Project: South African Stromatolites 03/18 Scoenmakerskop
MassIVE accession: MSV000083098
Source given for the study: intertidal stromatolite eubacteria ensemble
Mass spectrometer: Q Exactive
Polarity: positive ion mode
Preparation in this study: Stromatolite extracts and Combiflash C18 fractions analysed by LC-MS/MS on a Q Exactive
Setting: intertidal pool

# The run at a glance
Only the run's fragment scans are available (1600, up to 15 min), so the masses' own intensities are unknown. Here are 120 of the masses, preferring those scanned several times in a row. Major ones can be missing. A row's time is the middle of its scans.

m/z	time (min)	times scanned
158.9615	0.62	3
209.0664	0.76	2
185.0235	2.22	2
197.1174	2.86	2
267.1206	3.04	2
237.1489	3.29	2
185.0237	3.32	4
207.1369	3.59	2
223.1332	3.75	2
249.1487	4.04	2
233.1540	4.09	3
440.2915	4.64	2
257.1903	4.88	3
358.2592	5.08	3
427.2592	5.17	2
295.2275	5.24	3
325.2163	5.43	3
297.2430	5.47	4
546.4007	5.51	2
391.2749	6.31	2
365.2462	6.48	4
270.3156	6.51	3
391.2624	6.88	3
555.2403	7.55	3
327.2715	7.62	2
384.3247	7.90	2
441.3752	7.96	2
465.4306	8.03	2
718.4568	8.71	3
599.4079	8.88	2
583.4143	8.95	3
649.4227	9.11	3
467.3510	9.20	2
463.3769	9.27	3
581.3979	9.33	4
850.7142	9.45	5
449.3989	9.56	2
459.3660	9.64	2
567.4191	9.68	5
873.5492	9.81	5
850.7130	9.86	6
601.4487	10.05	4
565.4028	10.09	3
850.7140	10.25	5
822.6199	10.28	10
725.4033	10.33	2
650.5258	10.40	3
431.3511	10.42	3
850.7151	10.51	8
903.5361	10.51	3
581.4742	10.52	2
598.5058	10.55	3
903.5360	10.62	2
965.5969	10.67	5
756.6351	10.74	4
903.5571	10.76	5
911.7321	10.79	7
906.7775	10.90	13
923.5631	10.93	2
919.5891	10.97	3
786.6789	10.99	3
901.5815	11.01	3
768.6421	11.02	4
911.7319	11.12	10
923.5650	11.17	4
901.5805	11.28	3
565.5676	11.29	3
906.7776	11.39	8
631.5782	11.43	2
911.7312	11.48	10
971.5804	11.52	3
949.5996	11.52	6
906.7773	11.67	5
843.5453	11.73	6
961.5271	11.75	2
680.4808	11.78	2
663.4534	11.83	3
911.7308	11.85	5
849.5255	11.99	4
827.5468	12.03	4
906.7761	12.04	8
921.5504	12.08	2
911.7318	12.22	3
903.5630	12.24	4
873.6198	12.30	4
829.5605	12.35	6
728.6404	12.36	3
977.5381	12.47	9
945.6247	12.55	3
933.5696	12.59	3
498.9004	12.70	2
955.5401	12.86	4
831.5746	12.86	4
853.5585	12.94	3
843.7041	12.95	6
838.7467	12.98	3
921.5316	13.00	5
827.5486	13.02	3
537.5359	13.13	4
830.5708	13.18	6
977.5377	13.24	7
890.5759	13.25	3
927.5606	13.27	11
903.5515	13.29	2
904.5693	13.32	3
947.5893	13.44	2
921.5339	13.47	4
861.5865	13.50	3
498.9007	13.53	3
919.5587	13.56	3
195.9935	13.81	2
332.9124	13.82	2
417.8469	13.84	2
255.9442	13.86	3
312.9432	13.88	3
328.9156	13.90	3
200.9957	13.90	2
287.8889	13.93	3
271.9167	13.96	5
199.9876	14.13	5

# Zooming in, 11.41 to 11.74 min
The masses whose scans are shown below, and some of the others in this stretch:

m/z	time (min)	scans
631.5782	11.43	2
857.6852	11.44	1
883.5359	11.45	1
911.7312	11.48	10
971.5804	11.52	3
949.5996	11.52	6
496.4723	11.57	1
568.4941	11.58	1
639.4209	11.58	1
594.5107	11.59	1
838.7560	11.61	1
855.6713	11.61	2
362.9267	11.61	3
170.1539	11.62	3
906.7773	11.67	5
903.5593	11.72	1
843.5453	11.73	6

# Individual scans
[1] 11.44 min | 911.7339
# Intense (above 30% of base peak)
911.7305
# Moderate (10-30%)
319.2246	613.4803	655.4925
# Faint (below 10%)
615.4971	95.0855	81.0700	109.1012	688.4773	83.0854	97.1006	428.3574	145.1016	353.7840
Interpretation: Best ion formula, uncertain: C55H100NaO8+.
Assigned peaks:
81.0700 C6H9+
83.0854 C6H11+
95.0855 C7H11+
97.1006 C7H13+
109.1012 C8H13+
145.1016 C11H13+
319.2246 C18H32NaO3+
613.4803 C37H66NaO5+
655.4925 C39H68NaO6+
911.7305 C55H100NaO8+ precursor

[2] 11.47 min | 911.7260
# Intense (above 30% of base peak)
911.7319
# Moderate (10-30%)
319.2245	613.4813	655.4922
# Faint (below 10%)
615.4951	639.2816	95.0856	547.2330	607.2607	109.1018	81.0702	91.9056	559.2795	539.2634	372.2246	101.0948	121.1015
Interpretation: Best ion formula, uncertain: C55H100NaO8+.
Assigned peaks:
81.0702 C6H9+
95.0856 C7H11+
109.1018 C8H13+
121.1015 C9H13+
319.2245 C18H32NaO3+
615.4951 C37H68NaO5+
655.4922 C39H68NaO6+
911.7319 C55H100NaO8+ precursor

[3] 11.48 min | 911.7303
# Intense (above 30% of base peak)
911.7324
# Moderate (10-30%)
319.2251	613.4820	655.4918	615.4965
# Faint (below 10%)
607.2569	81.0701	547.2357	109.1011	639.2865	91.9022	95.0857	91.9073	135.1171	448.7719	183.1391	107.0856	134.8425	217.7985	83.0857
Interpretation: Best ion formula, uncertain: C55H100NaO8+.
Assigned peaks:
81.0701 C6H9+
83.0857 C6H11+
95.0857 C7H11+
107.0856 C8H11+
109.1011 C8H13+
135.1171 C10H15+
183.1391 C11H19O2+
319.2251 C18H32NaO3+
655.4918 C39H68NaO6+
911.7324 C55H100NaO8+ precursor

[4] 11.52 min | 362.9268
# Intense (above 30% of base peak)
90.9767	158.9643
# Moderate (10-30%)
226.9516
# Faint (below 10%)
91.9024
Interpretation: Reads as salt cluster ion. Estimated probability 0.94.

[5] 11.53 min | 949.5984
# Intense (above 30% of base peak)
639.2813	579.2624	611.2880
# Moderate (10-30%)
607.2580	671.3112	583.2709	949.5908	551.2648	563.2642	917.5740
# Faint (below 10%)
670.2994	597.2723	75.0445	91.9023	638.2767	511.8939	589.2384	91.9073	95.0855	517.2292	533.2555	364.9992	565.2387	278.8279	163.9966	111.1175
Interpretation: Neutral losses: CH4O to 917.5740. By mass alone: 75.0445 C3H7O2+. No formula scored well. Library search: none.

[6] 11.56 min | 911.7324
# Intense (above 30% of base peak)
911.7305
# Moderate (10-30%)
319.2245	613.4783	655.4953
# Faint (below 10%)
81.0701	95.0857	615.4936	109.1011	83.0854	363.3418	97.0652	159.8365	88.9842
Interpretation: Best ion formula, uncertain: C55H100NaO8+.
Assigned peaks:
81.0701 C6H9+
83.0854 C6H11+
95.0857 C7H11+
97.0652 C6H9O+
109.1011 C8H13+
319.2245 C18H32NaO3+
613.4783 C37H66NaO5+
911.7305 C55H100NaO8+ precursor

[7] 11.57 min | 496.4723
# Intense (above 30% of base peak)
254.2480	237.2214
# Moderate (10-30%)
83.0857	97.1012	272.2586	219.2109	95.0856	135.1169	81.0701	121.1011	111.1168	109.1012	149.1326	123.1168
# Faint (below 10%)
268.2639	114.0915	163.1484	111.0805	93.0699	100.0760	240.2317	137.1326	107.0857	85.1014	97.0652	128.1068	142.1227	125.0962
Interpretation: The ion is C31H62NO3+. Estimated probability 0.97.
Assigned peaks:
81.0701 C6H9+
83.0857 C6H11+
85.1014 C6H13+
93.0699 C7H9+
95.0856 C7H11+
97.0652 C6H9O+
97.1012 C7H13+
100.0760 C5H10NO+
107.0857 C8H11+
109.1012 C8H13+
111.0805 C7H11O+
111.1168 C8H15+
114.0915 C6H12NO+
121.1011 C9H13+
123.1168 C9H15+
135.1169 C10H15+
137.1326 C10H17+
149.1326 C11H17+
163.1484 C12H19+
219.2109 C16H27+
237.2214 C16H29O+
240.2317 C15H30NO+
254.2480 C16H32NO+
268.2639 C17H34NO+
272.2586 C16H34NO2+

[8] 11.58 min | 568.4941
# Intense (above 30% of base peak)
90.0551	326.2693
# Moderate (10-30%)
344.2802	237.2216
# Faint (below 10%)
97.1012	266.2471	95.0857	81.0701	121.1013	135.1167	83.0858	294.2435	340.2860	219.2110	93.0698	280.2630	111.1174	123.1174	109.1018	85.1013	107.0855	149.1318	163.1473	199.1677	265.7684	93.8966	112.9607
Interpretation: The ion is C34H66NO5+. Estimated probability 1.00. Likely class: Carboxylic acids and derivatives.
Assigned peaks:
81.0701 C6H9+
90.0551 C3H8NO2+
95.0857 C7H11+
97.1012 C7H13+
121.1013 C9H13+
135.1167 C10H15+
237.2216 C16H29O+
266.2471 C17H32NO+
326.2693 C19H36NO3+
344.2802 C19H38NO4+

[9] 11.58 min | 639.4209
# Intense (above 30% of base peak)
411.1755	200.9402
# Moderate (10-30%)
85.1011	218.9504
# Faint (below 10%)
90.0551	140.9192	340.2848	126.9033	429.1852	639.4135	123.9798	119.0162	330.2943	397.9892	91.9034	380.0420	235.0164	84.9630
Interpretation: By mass alone: 90.0551 C3H8NO2+, 85.1011 C6H13+. No formula scored well. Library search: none.

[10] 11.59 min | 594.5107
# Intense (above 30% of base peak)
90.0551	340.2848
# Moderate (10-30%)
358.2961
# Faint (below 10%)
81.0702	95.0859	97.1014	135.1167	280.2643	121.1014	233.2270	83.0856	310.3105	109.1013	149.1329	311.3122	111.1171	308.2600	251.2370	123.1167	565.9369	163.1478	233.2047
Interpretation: Likely formula C36H67NO5 ([M+H]+, ion C36H68NO5+). Estimated probability 0.98.
Candidates for C36H67NO5 [M+H]+, with the chance of each:
COC(=O)CNC(=O)CC(CCCCCCCCCCCC(C)C)OC(=O)CCC=CCCCCCCCCC(C)C (in silico) (19%)
not listed (81%)
Assigned peaks:
81.0702 C6H9+
83.0856 C6H11+
90.0551 C3H8NO2+
95.0859 C7H11+
97.1014 C7H13+
121.1014 C9H13+
135.1167 C10H15+
233.2270 C17H29+
280.2643 C18H34NO+
340.2848 C20H38NO3+
358.2961 C20H40NO4+

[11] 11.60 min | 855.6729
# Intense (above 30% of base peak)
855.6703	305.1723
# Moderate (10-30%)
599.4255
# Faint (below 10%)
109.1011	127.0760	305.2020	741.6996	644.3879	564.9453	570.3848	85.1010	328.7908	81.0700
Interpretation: By mass alone: 127.0760 C7H11O2+, 109.1011 C8H13+, 85.1010 C6H13+, 81.0700 C6H9+. No formula scored well. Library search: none.

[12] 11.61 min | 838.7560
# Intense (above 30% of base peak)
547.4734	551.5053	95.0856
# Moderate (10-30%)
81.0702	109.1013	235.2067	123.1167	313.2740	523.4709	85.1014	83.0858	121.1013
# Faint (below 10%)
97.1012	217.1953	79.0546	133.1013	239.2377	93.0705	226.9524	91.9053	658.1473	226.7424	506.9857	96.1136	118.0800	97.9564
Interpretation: The ion is C51H100NO7+. Estimated probability 1.00.
Assigned peaks:
79.0546 C6H7+
81.0702 C6H9+
83.0858 C6H11+
85.1014 C6H13+
93.0705 C7H9+
95.0856 C7H11+
97.1012 C7H13+
109.1013 C8H13+
121.1013 C9H13+
123.1167 C9H15+
133.1013 C10H13+
217.1953 C16H25+
235.2067 C16H27O+
239.2377 C16H31O+
313.2740 C19H37O3+
523.4709 C33H63O4+
551.5053 C35H67O4+

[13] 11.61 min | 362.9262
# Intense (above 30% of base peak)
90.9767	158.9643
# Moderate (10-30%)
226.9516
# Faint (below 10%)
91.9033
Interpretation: Reads as salt cluster ion. Estimated probability 0.80.

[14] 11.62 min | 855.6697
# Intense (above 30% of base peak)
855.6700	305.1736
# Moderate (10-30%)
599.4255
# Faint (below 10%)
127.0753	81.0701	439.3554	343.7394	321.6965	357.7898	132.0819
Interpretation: By mass alone: 127.0753 C7H11O2+, 81.0701 C6H9+. No formula scored well. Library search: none.

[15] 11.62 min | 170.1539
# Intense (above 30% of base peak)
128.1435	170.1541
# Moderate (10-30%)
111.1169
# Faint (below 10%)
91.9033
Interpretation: Likely formula C10H19NO ([M+H]+, ion C10H20NO+). Estimated probability 0.92.
Assigned peaks:
111.1169 C8H15+ (C2H5NO lost)
128.1435 C8H18N+ (C2H2O lost)
170.1541 C10H20NO+ precursor

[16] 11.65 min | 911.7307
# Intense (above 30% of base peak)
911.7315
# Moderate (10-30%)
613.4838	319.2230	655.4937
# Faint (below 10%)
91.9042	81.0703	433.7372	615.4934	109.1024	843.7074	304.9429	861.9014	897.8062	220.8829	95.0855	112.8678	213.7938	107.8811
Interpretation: The ion is C55H100NaO8+. Another ion of the same compound would help confirm this.

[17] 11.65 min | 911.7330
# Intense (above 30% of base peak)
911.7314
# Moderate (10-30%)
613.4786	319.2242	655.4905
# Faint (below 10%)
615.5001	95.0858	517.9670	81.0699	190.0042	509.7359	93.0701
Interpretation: Best ion formula, uncertain: C55H100NaO8+.
Assigned peaks:
81.0699 C6H9+
93.0701 C7H9+
95.0858 C7H11+
319.2242 C18H32NaO3+
613.4786 C37H66NaO5+
615.5001 C39H67O5+
655.4905 C39H68NaO6+
911.7314 C55H100NaO8+ precursor

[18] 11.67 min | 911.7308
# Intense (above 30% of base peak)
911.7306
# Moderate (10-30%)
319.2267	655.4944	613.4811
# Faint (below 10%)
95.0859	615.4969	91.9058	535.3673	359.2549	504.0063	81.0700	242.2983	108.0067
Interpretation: Best ion formula, uncertain: C55H100NaO8+.
Assigned peaks:
81.0700 C6H9+
95.0859 C7H11+
319.2267 C20H31O3+
359.2549 C21H36NaO3+
655.4944 C39H68NaO6+
911.7306 C55H100NaO8+ precursor

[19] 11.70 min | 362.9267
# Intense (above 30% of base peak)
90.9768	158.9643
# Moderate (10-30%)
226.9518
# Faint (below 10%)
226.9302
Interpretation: Reads as salt cluster ion. Estimated probability 0.94.

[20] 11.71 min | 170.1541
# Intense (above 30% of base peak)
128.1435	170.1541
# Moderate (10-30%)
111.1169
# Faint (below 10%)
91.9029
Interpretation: Likely formula C10H19NO ([M+H]+, ion C10H20NO+). Estimated probability 0.92.
Assigned peaks:
111.1169 C8H15+ (C2H5NO lost)
128.1435 C8H18N+ (C2H2O lost)
170.1541 C10H20NO+ precursor

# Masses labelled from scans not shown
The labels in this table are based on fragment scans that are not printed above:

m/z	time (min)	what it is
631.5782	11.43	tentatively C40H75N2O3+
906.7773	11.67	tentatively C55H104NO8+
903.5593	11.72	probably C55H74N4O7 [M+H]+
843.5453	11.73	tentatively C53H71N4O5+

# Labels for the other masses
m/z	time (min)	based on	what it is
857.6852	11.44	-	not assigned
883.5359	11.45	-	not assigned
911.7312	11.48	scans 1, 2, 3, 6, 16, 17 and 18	tentatively C55H100NaO8+
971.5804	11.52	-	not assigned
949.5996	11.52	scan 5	not assigned
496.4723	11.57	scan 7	C31H62NO3+
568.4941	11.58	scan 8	C34H66NO5+
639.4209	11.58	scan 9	not assigned
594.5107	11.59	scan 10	probably C36H67NO5 [M+H]+
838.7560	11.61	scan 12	C51H100NO7+
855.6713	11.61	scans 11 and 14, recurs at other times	not assigned (perhaps background, or a peak's tail)
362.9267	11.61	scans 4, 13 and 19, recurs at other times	probably a salt cluster ion (perhaps background, or a peak's tail)
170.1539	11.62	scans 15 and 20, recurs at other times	probably C10H19NO [M+H]+ (perhaps background, or a peak's tail)